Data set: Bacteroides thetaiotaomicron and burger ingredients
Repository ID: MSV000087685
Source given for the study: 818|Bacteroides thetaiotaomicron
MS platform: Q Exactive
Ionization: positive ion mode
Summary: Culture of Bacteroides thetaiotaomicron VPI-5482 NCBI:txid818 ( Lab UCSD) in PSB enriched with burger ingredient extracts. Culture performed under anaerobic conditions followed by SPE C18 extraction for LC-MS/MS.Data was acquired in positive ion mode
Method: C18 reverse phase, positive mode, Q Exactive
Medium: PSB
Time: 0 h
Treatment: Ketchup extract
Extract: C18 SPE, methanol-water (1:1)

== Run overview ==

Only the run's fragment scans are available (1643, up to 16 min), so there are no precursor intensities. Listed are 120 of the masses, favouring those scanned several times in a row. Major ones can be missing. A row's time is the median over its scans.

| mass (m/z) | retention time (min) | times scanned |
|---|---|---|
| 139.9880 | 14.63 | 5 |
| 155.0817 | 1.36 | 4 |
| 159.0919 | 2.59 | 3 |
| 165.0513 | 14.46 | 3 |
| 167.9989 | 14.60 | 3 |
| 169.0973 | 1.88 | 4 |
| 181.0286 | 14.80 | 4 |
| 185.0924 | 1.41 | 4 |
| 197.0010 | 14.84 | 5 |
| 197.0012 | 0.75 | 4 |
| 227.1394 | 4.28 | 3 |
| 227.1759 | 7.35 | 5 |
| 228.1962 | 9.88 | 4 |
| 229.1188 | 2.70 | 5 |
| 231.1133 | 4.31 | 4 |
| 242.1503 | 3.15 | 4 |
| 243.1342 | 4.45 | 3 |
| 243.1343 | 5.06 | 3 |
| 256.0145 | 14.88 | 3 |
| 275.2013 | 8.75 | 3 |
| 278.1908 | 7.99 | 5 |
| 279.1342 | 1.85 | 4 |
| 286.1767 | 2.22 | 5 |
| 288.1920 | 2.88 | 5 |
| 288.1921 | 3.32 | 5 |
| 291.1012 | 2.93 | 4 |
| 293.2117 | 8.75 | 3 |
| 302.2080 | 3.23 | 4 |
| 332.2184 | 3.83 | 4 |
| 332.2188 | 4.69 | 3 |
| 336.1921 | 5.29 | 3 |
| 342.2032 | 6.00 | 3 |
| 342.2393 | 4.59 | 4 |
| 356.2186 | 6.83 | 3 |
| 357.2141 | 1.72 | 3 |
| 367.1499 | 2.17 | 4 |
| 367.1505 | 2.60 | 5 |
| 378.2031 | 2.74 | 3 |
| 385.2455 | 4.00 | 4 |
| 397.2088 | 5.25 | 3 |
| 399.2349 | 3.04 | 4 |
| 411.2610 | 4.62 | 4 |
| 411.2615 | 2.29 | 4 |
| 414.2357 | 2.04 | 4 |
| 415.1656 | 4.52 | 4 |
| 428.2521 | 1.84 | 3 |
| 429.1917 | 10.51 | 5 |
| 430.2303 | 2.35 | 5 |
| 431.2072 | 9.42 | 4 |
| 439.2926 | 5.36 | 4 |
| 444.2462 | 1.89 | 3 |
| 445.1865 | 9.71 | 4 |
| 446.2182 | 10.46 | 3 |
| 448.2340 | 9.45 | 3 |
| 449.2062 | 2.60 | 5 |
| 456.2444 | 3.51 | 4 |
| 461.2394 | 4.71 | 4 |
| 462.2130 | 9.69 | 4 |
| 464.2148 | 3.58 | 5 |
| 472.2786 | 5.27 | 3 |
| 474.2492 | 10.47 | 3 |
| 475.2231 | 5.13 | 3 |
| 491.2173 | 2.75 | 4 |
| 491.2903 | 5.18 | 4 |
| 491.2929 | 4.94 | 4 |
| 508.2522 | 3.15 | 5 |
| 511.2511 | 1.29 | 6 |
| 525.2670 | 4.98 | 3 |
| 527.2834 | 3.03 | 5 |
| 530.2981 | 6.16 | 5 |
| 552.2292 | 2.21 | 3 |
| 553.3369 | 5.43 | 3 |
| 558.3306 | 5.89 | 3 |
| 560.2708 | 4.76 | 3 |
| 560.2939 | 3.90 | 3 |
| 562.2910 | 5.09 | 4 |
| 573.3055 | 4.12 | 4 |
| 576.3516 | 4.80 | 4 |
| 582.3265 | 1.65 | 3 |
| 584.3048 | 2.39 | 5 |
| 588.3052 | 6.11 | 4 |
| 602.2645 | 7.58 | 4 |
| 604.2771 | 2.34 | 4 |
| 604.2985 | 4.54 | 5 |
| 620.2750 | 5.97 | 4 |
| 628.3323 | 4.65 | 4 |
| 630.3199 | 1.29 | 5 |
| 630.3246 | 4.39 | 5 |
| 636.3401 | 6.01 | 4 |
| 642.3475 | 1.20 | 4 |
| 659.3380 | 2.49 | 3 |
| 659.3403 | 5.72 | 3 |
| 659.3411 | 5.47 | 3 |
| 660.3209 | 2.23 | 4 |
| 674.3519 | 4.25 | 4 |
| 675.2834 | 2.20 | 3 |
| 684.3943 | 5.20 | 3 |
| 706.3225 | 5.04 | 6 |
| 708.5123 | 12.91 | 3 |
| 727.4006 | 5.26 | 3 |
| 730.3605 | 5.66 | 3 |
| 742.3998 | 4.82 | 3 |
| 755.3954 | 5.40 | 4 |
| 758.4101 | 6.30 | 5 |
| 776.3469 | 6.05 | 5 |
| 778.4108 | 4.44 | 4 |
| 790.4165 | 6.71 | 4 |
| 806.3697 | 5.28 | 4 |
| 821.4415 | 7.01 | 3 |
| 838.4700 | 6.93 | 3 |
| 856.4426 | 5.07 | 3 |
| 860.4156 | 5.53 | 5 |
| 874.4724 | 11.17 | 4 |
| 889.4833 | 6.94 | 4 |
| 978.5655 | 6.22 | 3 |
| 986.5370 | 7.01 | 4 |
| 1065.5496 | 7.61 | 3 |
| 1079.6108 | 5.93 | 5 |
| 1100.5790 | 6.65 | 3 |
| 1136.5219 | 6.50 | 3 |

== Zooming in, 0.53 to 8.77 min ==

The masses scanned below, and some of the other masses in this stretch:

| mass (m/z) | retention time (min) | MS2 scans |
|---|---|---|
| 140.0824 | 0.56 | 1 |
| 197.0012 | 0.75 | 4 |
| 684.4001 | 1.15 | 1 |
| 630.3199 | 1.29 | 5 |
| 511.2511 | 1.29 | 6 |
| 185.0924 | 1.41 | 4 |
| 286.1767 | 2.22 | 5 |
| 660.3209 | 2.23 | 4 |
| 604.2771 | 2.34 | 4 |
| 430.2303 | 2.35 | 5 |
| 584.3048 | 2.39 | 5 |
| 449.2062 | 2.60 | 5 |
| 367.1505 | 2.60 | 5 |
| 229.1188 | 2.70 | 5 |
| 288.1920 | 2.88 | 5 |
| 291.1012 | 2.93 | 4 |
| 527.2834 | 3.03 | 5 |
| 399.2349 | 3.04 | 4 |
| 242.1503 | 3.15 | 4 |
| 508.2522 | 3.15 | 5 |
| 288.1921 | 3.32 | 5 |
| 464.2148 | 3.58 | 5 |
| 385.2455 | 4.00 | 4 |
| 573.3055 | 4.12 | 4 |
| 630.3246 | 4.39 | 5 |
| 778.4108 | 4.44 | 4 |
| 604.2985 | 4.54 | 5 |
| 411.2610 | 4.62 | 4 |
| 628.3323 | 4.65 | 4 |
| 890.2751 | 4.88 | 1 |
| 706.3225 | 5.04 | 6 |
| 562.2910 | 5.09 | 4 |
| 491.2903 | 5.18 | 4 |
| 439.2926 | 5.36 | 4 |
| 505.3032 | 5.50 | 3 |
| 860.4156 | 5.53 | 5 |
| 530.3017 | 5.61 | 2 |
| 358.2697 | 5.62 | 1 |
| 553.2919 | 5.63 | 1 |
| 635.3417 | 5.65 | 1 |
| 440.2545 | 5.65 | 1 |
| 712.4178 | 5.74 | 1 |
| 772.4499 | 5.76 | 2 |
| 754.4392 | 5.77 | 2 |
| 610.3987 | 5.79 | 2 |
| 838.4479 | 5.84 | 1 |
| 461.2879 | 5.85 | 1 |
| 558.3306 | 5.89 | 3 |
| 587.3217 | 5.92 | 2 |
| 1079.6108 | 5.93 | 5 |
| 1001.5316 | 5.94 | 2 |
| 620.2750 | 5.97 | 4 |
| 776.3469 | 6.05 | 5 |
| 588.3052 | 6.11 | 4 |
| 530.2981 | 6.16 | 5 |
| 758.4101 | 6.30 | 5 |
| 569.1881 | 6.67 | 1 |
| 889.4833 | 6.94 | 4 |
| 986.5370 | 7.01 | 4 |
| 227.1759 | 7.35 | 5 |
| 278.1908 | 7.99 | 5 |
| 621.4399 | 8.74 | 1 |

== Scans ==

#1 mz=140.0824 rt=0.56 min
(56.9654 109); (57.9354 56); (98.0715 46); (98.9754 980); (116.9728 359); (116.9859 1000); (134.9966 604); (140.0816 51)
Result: Tentative composition C6H10N3O+. This spectrum alone may not be enough to confirm it. Some main peaks are unassigned, so the spectrum may be mixed.

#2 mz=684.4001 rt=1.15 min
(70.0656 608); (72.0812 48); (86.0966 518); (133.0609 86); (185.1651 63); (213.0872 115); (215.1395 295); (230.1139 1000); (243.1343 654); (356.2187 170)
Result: Fragments with one fitting formula: 86.0966 C5H12N+, 70.0656 C4H8N+. Often a marker: 86.0966 (leucine or isoleucine immonium), 70.0656 (proline immonium); isomers are possible. No formula scored well. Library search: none.

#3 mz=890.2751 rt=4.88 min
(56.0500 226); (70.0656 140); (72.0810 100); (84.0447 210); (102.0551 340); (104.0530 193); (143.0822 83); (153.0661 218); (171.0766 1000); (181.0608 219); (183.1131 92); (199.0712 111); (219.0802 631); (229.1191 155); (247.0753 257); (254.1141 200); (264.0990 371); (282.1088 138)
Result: Fragments with one fitting formula: 171.0766 C7H11N2O3+, 153.0661 C7H9N2O2+, 143.0822 C6H11N2O2+, 102.0551 C4H8NO2+, 84.0447 C4H6NO+, 72.0810 C4H10N+, 70.0656 C4H8N+, 56.0500 C3H6N+. Often a marker: 84.0447 (glutamate or glutamine fragment); isomers are possible. No formula scored well. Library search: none.

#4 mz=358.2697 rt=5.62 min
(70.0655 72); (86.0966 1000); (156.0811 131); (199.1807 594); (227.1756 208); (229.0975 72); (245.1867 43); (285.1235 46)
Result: C18H36N3O4+; most likely C18H35N3O4 as [M+H]+. No structure assigned. Confidence 0.97.
Possible structures for C18H35N3O4 [M+H]+ (probability):
0.15 Leu-leu-leu, CC(C)CC(N)C(=O)NC(CC(C)C)C(=O)NC(CC(C)C)C(=O)O
0.04 Ile-Ile-Ile, CCC(C)C(N)C(=O)NC(C(=O)NC(C(=O)O)C(C)CC)C(C)CC
0.81 something else
Peak formulas, by exact mass:
245.1867 C12H25N2O3+ (C6H11NO lost)
227.1756 C12H23N2O2+ (C6H13NO2 lost)
199.1807 C11H23N2O+ (C7H13NO3 lost)
156.0811 C11H10N+
86.0966 C5H12N+
70.0655 C4H8N+

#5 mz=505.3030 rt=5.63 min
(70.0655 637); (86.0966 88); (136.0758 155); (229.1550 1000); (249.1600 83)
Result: [M+H]+ of C26H40N4O6; a weak lead is CCC(C)C(NC(=O)C1CCCN1C(=O)C(NC(=O)C(N)Cc1ccc(O)cc1)C(C)CC)C(=O)O or something close to it. Confidence 0.53.
Peak formulas, by exact mass:
249.1600 C14H21N2O2+
229.1550 C11H21N2O3+
136.0758 C8H10NO+
86.0966 C5H12N+
70.0655 C4H8N+

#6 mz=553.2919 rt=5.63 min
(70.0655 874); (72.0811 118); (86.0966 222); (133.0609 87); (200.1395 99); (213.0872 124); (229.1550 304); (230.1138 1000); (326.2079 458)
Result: Fragments with one fitting formula: 86.0966 C5H12N+, 72.0811 C4H10N+, 70.0655 C4H8N+. Often a marker: 86.0966 (leucine or isoleucine immonium), 70.0655 (proline immonium); isomers are possible. No formula scored well. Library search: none.

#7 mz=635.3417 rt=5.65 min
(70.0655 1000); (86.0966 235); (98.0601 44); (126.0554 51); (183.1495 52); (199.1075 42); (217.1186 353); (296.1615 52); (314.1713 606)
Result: C30H47N6O9+; most likely C30H46N6O9 as [M+H]+. No structure assigned. Confidence 0.79.
Possible structures for C30H46N6O9 [M+H]+ (probability):
0.12 CC(C)CC(NC(=O)C1CCCN1C(=O)C1CCC(=O)N1)C(=O)N1CCCC1C(=O)N1CCCC1C(=O)NC(C(=O)O)C(C)O (in silico)
0.88 something else
Peak formulas, by exact mass:
314.1713 C14H24N3O5+
296.1615 C14H22N3O4+
217.1186 C9H17N2O4+
199.1075 C9H15N2O3+
183.1495 C10H19N2O+
126.0554 C6H8NO2+
98.0601 C5H8NO+
86.0966 C5H12N+
70.0655 C4H8N+

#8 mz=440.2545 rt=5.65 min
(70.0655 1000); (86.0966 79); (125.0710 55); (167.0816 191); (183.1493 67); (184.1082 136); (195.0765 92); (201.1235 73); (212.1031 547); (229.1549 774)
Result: Fragments with one fitting formula: 167.0816 C8H11N2O2+, 125.0710 C6H9N2O+, 86.0966 C5H12N+, 70.0655 C4H8N+. Often a marker: 70.0655 (proline immonium); isomers are possible. Candidate ion formulas, none certain: C25H34N3O4+, score 0.24. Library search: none.

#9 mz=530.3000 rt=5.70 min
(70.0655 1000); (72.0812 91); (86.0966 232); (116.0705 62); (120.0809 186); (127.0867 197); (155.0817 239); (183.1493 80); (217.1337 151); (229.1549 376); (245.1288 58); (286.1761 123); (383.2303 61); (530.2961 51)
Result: [M+H]+ of C27H39N5O6; a weak lead is CCC(C)C(NC(=O)C1CCCN1C(=O)CNC(=O)C1CCCN1C(=O)C(N)Cc1ccccc1)C(=O)O or something close to it. Confidence 0.53. Likely class: Polypeptides.
Possible structures for C27H39N5O6 [M+H]+ (probability):
0.40 CCC(C)C(NC(=O)C1CCCN1C(=O)CNC(=O)C1CCCN1C(=O)C(N)Cc1ccccc1)C(=O)O
0.04 CC(C)CC(NC(=O)C1CCCN1C(=O)CNC(=O)C1CCCN1C(=O)C(N)Cc1ccccc1)C(=O)O (in silico)
0.56 something else
Peak formulas, by exact mass:
530.2961 precursor
383.2303 C18H31N4O5+ (C9H9NO lost)
286.1761 C13H24N3O4+
245.1288 C14H17N2O2+
229.1549 C11H21N2O3+
217.1337 C13H17N2O+
183.1493 C10H19N2O+
155.0817 C7H11N2O2+
127.0867 C6H11N2O+
120.0809 C8H10N+
116.0705 C5H10NO2+
86.0966 C5H12N+
72.0812 C4H10N+
70.0655 C4H8N+

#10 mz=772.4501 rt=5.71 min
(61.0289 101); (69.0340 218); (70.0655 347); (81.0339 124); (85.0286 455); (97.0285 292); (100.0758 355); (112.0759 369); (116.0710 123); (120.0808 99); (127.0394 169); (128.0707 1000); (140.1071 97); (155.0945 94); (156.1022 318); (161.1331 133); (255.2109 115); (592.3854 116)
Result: Precursor loses C6H12O6 to 592.3854. Fragments with one fitting formula: 161.1331 C12H17+, 156.1022 C8H14NO2+, 140.1071 C8H14NO+, 128.0707 C6H10NO2+, 127.0394 C6H7O3+, 120.0808 C8H10N+, 116.0710 C5H10NO2+, 112.0759 C6H10NO+, 100.0758 C5H10NO+, 97.0285 C5H5O2+, 85.0286 C4H5O2+, 81.0339 C5H5O+, 70.0655 C4H8N+, 69.0340 C4H5O+, 61.0289 C2H5O2+. Often a marker: 70.0655 (proline immonium); isomers are possible. No formula scored well. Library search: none.

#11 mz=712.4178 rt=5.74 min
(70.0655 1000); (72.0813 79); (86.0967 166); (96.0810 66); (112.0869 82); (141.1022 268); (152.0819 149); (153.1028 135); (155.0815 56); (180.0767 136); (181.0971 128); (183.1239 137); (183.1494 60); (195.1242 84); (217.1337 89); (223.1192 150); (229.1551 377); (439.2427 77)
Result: Fragments with one fitting formula: 155.0815 C7H11N2O2+, 153.1028 C8H13N2O+, 152.0819 C7H10N3O+, 141.1022 C7H13N2O+, 112.0869 C5H10N3+, 96.0810 C6H10N+, 86.0967 C5H12N+, 72.0813 C4H10N+, 70.0655 C4H8N+. Often a marker: 86.0967 (leucine or isoleucine immonium), 70.0655 (proline immonium); isomers are possible. No formula scored well. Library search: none.

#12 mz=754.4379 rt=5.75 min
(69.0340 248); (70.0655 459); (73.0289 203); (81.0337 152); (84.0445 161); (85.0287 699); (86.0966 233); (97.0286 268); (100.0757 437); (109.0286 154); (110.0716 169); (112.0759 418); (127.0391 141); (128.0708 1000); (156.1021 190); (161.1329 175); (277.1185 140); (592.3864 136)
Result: Precursor loses C6H10O5 to 592.3864. Candidate ion formulas, none certain: C39H64NO13+, score 0.69. If C39H64NO13+: assigned product ions: 592.3864 C33H54NO8+, 161.1329 C12H17+, 156.1021 C8H14NO2+, 127.0391 C6H7O3+, 109.0286 C6H5O2+, 97.0286 C5H5O2+, 85.0287 C4H5O2+, 81.0337 C5H5O+, 73.0289 C3H5O2+, 69.0340 C4H5O+. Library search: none.

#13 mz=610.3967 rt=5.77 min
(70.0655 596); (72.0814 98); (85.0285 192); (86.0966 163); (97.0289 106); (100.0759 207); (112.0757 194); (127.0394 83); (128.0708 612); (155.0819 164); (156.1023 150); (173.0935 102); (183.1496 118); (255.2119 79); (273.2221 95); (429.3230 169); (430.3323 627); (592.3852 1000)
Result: Precursor loses H2O to 592.3852, C6H12O6 to 430.3323. Candidate ion formulas, none certain: C33H56NO9+, score 0.89; C34H52N5O5+, score 0.09. If C33H56NO9+: peaks explained: 592.3852 C33H54NO8+, 430.3323 C27H44NO3+, 429.3230 C24H45O6+, 273.2221 C19H29O+, 255.2119 C19H27+, 156.1023 C8H14NO2+, 128.0708 C6H10NO2+, 127.0394 C6H7O3+, 112.0757 C6H10NO+, 100.0759 C5H10NO+, 97.0289 C5H5O2+, 86.0966 C5H12N+, 85.0285 C4H5O2+, 72.0814 C4H10N+, 70.0655 C4H8N+. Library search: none.

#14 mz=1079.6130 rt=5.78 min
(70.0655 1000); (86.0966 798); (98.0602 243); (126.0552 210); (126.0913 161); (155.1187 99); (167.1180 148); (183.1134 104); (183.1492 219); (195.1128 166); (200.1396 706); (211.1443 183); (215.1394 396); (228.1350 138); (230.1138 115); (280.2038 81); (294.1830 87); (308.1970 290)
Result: [M+H]+ of C49H82N12O15; a weak lead is CCC(C)C(NC(=O)C(N)CC(N)=O)C(=O)N1CCCC1C(=O)N1CCCC1C(=O)NC(CC(C)C)C(=O)NC(C(=O)NC(CCC(N)=O)C(=O)NC(C(=O)N1CCCC1C(=O)NC(C(=O)O)C(C)C)C(C)O)C(C)O or something close to it. Confidence 0.52.
Possible structures for C49H82N12O15 [M+H]+ (probability):
0.25 CCC(C)C(NC(=O)C(N)CC(N)=O)C(=O)N1CCCC1C(=O)N1CCCC1C(=O)NC(CC(C)C)C(=O)NC(C(=O)NC(CCC(N)=O)C(=O)NC(C(=O)N1CCCC1C(=O)NC(C(=O)O)C(C)C)C(C)O)C(C)O
0.75 something else
Peak formulas, by exact mass:
308.1970 C16H26N3O3+
230.1138 C9H16N3O4+
228.1350 C10H18N3O3+
215.1394 C10H19N2O3+
211.1443 C11H19N2O2+
200.1396 C9H18N3O2+
195.1128 C10H15N2O2+
183.1492 C10H19N2O+
183.1134 C9H15N2O2+
167.1180 C9H15N2O+
155.1187 C8H15N2O+
126.0913 C7H12NO+
126.0552 C6H8NO2+
98.0602 C5H8NO+
86.0966 C5H12N+
70.0655 C4H8N+

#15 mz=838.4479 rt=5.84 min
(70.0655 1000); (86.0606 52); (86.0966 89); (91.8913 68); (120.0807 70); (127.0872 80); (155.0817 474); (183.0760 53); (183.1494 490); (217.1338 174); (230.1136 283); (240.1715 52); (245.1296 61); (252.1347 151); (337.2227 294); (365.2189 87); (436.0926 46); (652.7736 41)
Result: [M+H]+ of C41H59N9O10; a weak lead is CCC(C)C(NC(=O)C1CCCN1C(=O)CNC(=O)C1CCCN1C(=O)C(Cc1ccccc1)NC(=O)C1CCCN1)C(=O)N1CCCC1C(=O)NC(CC(N)=O)C(=O)O or something close to it. Confidence 0.51. Likely class: Peptidomimetics.
Possible structures for C41H59N9O10 [M+H]+ (probability):
0.42 CCC(C)C(NC(=O)C1CCCN1C(=O)CNC(=O)C1CCCN1C(=O)C(Cc1ccccc1)NC(=O)C1CCCN1)C(=O)N1CCCC1C(=O)NC(CC(N)=O)C(=O)O
0.03 CC(C)CC(NC(=O)C1CCCN1C(=O)CNC(=O)C1CCCN1C(=O)C(Cc1ccccc1)NC(=O)C1CCCN1)C(=O)N1CCCC1C(=O)NC(CC(N)=O)C(=O)O (in silico)
0.55 something else
Peak formulas, by exact mass:
436.0926 C25H14N3O5+
337.2227 C16H33O7+
252.1347 C12H18N3O3+
245.1296 C14H17N2O2+
240.1715 C12H22N3O2+
230.1136 C9H16N3O4+
217.1338 C13H17N2O+
183.1494 C10H19N2O+
183.0760 C8H11N2O3+
155.0817 C7H11N2O2+
127.0872 C6H11N2O+
120.0807 C8H10N+
86.0966 C5H12N+
86.0606 C4H8NO+
70.0655 C4H8N+

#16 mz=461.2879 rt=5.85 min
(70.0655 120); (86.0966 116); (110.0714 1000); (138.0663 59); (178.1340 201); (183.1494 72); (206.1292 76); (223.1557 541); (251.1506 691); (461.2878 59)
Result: Fragments with one fitting formula: 138.0663 C6H8N3O+, 110.0714 C5H8N3+, 86.0966 C5H12N+, 70.0655 C4H8N+. Often a marker: 110.0714 (histidine immonium); isomers are possible. Candidate ion formulas, none certain: C23H37N6O4+, score 0.31. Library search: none.

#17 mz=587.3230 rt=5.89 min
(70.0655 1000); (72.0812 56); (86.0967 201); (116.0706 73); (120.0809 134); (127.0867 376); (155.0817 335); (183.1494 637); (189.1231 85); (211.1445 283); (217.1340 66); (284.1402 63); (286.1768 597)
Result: Fragments with one fitting formula: 155.0817 C7H11N2O2+, 127.0867 C6H11N2O+, 120.0809 C8H10N+, 116.0706 C5H10NO2+, 86.0967 C5H12N+, 72.0812 C4H10N+, 70.0655 C4H8N+. Often a marker: 86.0967 (leucine or isoleucine immonium), 70.0655 (proline immonium); isomers are possible. Candidate ion formulas, none certain: C26H47N6O7S+, score 0.08. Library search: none.

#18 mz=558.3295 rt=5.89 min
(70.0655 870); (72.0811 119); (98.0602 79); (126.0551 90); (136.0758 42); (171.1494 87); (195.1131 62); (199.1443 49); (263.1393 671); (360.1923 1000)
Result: Likely CC(C)C(N)C(=O)NC(C(=O)N1CCCC1C(=O)N1CCCC1C(=O)NC(Cc1ccccc1)C(=O)O)C(C)C or a close isomer (C29H43N5O6, [M+H]+). Confidence 0.78. Likely class: Polypeptides.
Peak formulas, by exact mass:
360.1923 C19H26N3O4+ (C10H18N2O2 lost)
263.1393 C14H19N2O3+
199.1443 C10H19N2O2+
195.1131 C10H15N2O2+
171.1494 C9H19N2O+
136.0758 C8H10NO+
126.0551 C6H8NO2+
98.0602 C5H8NO+
72.0811 C4H10N+
70.0655 C4H8N+

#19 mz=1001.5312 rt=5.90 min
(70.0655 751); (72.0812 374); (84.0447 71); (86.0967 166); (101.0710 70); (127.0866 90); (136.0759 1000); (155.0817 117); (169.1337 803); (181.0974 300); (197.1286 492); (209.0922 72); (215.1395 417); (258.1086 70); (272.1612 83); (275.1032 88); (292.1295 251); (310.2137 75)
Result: Likely CC(C)CC(NC(=O)C(NC(=O)C1CCCN1C(=O)C(CCC(=O)O)NC(=O)C(CCC(N)=O)NC(=O)C(N)Cc1ccc(O)cc1)C(C)C)C(=O)NCC(=O)N1CCCC1C(=O)NC(C(=O)O)C(C)C or a close isomer (C47H72N10O14, [M+H]+). Confidence 0.74. Likely class: Carboxylic acids and derivatives.
Peak formulas, by exact mass:
310.2137 C16H28N3O3+
292.1295 C14H18N3O4+
275.1032 C14H15N2O4+
258.1086 C10H16N3O5+
215.1395 C10H19N2O3+
209.0922 C10H13N2O3+
197.1286 C10H17N2O2+
181.0974 C9H13N2O2+
169.1337 C9H17N2O+
155.0817 C7H11N2O2+
136.0759 C8H10NO+
127.0866 C6H11N2O+
101.0710 C4H9N2O+
86.0967 C5H12N+
84.0447 C4H6NO+
72.0812 C4H10N+
70.0655 C4H8N+

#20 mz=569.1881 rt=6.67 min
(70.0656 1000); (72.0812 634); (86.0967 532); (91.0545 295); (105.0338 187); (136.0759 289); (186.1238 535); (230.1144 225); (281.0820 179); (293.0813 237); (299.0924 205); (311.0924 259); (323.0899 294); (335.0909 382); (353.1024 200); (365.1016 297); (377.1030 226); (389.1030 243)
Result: Fragments with one fitting formula: 136.0759 C8H10NO+, 91.0545 C7H7+, 86.0967 C5H12N+, 72.0812 C4H10N+, 70.0656 C4H8N+. Often a marker: 136.0759 (tyrosine immonium), 91.0545 (benzyl or tropylium), 86.0967 (leucine or isoleucine immonium); isomers are possible. No formula scored well. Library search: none.

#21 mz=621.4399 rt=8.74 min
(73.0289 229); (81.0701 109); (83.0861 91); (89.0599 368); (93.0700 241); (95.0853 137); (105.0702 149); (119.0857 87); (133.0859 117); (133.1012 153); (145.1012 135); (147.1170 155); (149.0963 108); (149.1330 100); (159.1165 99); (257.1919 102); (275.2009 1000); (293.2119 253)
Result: Fragments with one fitting formula: 149.1330 C11H17+, 149.0963 C10H13O+, 147.1170 C11H15+, 145.1012 C11H13+, 133.1012 C10H13+, 133.0859 C6H13O3+, 119.0857 C9H11+, 105.0702 C8H9+, 95.0853 C7H11+, 93.0700 C7H9+, 89.0599 C4H9O2+, 83.0861 C6H11+, 81.0701 C6H9+, 73.0289 C3H5O2+. Often a marker: 89.0599 (polyethylene glycol unit); isomers are possible. No formula scored well. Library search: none.

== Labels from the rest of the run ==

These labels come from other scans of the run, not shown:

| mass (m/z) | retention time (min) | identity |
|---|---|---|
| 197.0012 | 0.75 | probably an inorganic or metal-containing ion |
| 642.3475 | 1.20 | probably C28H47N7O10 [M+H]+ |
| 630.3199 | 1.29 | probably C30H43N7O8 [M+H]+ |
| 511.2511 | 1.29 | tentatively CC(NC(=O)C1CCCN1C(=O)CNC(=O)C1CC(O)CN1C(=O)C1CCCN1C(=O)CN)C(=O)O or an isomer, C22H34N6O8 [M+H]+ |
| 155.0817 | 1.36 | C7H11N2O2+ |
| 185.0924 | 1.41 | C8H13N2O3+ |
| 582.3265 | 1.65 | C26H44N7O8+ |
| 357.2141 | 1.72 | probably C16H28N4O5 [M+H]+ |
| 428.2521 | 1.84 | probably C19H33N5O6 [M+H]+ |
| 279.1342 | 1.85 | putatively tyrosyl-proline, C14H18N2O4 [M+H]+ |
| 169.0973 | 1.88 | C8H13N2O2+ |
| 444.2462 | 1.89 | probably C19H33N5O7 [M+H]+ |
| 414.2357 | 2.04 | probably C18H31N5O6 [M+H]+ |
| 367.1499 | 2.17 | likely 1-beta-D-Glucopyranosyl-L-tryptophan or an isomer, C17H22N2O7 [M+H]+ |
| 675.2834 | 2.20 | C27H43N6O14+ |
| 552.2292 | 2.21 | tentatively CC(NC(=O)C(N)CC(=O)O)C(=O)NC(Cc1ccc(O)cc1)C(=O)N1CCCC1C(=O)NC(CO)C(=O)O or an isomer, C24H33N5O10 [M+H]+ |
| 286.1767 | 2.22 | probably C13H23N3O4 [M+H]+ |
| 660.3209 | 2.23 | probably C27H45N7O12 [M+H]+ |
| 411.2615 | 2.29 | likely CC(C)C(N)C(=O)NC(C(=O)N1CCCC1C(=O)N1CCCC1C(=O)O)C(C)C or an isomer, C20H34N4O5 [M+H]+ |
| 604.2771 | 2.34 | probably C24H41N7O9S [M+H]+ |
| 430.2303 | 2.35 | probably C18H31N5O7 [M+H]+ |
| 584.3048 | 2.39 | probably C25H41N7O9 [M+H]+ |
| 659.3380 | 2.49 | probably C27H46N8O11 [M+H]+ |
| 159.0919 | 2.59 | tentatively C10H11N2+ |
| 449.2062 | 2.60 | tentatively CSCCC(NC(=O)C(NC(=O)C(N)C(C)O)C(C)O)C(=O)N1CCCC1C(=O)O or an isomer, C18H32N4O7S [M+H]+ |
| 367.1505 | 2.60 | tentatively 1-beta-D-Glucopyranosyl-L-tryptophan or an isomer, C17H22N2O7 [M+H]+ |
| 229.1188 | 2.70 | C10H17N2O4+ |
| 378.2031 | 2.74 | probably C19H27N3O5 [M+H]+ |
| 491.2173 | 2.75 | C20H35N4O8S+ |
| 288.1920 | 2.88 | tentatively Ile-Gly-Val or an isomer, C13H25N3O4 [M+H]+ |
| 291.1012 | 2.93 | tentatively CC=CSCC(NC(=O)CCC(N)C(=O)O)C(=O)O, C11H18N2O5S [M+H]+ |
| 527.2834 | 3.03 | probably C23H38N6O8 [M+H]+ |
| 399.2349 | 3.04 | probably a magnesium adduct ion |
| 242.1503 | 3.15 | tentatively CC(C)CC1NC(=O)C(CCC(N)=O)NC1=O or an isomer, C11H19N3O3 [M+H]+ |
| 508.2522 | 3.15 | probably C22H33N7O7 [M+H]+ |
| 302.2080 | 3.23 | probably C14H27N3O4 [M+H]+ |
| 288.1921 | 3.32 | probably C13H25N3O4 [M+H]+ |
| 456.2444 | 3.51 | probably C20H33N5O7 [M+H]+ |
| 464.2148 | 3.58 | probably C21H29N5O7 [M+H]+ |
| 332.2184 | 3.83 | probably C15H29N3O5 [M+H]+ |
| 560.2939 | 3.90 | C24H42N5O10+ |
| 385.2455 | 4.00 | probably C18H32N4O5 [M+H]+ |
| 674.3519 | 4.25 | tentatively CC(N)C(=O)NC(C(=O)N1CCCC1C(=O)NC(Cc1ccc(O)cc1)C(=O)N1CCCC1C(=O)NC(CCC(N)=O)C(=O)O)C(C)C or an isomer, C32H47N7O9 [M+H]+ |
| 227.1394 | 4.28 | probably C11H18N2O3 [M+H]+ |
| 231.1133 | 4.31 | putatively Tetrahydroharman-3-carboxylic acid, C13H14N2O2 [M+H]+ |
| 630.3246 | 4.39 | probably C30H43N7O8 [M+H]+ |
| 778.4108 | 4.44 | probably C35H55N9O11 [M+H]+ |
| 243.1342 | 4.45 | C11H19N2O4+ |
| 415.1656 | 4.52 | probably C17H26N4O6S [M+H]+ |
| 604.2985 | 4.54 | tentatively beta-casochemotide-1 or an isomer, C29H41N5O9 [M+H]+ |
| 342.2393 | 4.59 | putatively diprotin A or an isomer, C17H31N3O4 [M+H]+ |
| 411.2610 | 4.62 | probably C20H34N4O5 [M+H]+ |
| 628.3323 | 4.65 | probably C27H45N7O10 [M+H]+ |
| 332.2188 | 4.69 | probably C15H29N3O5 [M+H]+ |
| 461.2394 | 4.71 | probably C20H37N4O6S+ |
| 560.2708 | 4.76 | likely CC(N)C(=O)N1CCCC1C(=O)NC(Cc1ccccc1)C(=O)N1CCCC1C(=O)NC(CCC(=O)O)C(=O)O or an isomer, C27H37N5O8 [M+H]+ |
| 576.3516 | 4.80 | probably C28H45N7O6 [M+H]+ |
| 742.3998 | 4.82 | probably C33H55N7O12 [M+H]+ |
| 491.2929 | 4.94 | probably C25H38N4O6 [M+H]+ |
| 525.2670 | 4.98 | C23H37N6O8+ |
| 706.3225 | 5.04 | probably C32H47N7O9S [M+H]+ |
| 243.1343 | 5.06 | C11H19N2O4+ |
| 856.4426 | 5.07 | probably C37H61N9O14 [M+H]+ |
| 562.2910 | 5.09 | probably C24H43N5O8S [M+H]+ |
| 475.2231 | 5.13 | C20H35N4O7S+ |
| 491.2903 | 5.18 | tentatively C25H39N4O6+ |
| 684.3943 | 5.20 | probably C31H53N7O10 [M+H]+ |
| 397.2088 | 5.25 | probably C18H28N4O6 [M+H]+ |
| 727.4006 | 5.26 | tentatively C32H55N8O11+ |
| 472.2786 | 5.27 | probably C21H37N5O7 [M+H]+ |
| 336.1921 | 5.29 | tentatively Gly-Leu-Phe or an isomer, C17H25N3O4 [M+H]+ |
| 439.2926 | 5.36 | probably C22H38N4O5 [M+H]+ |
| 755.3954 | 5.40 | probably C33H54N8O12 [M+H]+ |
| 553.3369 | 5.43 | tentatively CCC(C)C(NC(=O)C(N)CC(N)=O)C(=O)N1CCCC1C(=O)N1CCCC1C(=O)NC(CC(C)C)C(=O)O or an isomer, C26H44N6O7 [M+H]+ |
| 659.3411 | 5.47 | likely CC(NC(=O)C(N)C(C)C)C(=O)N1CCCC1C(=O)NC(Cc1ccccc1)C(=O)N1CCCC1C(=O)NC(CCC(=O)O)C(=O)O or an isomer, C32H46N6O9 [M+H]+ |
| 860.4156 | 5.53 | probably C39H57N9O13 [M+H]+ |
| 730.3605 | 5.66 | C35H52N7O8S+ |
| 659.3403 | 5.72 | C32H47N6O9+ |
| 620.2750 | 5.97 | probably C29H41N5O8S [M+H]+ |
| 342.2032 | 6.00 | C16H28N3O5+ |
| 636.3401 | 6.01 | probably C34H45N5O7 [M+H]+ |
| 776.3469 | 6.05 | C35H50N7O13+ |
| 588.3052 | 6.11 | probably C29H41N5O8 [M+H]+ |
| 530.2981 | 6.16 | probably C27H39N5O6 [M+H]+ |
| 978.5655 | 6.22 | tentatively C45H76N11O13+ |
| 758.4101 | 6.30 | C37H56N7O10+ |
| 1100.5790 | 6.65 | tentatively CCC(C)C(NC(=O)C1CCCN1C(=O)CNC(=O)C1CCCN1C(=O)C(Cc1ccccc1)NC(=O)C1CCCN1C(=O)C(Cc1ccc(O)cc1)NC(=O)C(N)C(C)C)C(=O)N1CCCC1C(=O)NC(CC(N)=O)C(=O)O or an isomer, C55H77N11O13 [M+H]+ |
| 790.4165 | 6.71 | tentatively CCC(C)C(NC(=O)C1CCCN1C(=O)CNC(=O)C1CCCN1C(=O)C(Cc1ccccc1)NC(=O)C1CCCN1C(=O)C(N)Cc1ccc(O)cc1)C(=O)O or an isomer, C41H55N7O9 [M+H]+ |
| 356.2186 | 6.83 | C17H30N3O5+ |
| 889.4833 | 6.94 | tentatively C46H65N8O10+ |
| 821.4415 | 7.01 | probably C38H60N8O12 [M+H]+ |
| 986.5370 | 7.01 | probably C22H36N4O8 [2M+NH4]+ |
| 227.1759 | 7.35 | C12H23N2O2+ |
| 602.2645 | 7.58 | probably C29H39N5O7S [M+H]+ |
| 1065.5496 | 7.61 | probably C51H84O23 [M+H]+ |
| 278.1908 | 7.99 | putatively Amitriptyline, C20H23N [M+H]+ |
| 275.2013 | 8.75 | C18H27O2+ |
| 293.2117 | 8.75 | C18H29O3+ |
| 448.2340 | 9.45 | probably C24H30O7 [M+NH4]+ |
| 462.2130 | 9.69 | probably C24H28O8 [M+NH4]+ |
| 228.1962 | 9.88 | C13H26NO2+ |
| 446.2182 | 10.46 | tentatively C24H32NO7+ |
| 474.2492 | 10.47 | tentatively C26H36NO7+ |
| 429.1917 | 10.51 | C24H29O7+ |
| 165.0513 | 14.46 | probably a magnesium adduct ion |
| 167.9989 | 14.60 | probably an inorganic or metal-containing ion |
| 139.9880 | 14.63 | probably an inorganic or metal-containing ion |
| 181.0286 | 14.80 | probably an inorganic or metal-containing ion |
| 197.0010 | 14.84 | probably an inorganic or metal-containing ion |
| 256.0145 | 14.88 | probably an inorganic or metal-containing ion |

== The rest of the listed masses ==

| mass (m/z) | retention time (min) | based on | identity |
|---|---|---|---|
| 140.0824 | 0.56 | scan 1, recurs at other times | tentatively C6H10N3O+ (the spectrum may be mixed) (perhaps background, or a peak's tail) |
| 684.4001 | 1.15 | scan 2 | unknown |
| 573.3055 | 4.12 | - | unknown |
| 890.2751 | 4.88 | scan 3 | unknown |
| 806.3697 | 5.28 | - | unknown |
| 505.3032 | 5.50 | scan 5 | tentatively CCC(C)C(NC(=O)C1CCCN1C(=O)C(NC(=O)C(N)Cc1ccc(O)cc1)C(C)CC)C(=O)O or an isomer, C26H40N4O6 [M+H]+ |
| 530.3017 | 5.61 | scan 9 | tentatively CCC(C)C(NC(=O)C1CCCN1C(=O)CNC(=O)C1CCCN1C(=O)C(N)Cc1ccccc1)C(=O)O or an isomer, C27H39N5O6 [M+H]+ |
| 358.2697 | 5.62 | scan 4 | probably C18H35N3O4 [M+H]+ |
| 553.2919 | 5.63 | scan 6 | unknown |
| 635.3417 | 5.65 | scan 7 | probably C30H46N6O9 [M+H]+ |
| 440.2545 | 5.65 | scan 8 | unknown |
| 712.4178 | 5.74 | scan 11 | unknown |
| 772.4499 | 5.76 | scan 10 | unknown |
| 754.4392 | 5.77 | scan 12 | unknown |
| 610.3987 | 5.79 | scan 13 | unknown |
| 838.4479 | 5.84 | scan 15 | tentatively CCC(C)C(NC(=O)C1CCCN1C(=O)CNC(=O)C1CCCN1C(=O)C(Cc1ccccc1)NC(=O)C1CCCN1)C(=O)N1CCCC1C(=O)NC(CC(N)=O)C(=O)O or an isomer, C41H59N9O10 [M+H]+ |
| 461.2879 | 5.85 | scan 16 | unknown |
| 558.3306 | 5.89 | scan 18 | likely CC(C)C(N)C(=O)NC(C(=O)N1CCCC1C(=O)N1CCCC1C(=O)NC(Cc1ccccc1)C(=O)O)C(C)C or an isomer, C29H43N5O6 [M+H]+ |
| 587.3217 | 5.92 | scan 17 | unknown |
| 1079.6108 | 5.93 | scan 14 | tentatively CCC(C)C(NC(=O)C(N)CC(N)=O)C(=O)N1CCCC1C(=O)N1CCCC1C(=O)NC(CC(C)C)C(=O)NC(C(=O)NC(CCC(N)=O)C(=O)NC(C(=O)N1CCCC1C(=O)NC(C(=O)O)C(C)C)C(C)O)C(C)O or an isomer, C49H82N12O15 [M+H]+ |
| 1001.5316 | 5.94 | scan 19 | likely CC(C)CC(NC(=O)C(NC(=O)C1CCCN1C(=O)C(CCC(=O)O)NC(=O)C(CCC(N)=O)NC(=O)C(N)Cc1ccc(O)cc1)C(C)C)C(=O)NCC(=O)N1CCCC1C(=O)NC(C(=O)O)C(C)C or an isomer, C47H72N10O14 [M+H]+ |
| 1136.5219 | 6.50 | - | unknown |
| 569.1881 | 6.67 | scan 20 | unknown |
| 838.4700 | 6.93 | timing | probably [M+NH4]+ of the molecule that gives 821.4415 (C38H60N8O12) |
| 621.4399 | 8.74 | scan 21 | unknown |
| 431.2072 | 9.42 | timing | probably [M+H]+ of the molecule that gives 448.2340 (C24H30O7) |
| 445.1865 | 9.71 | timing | probably [M+H]+ of the molecule that gives 462.2130 (C24H28O8) |
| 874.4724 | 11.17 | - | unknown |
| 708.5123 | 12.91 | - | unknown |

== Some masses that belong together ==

- At 7.01 min, 2 masses probably come from one molecule, C38H60N8O12: 821.4415 [M+H]+ and 838.4700 [M+NH4]+.
- At 9.45 min, 2 masses probably come from one molecule, C24H30O7: 448.2340 [M+NH4]+ and 431.2072 [M+H]+.
- At 9.69 min, 2 masses probably come from one molecule, C24H28O8: 462.2130 [M+NH4]+ and 445.1865 [M+H]+.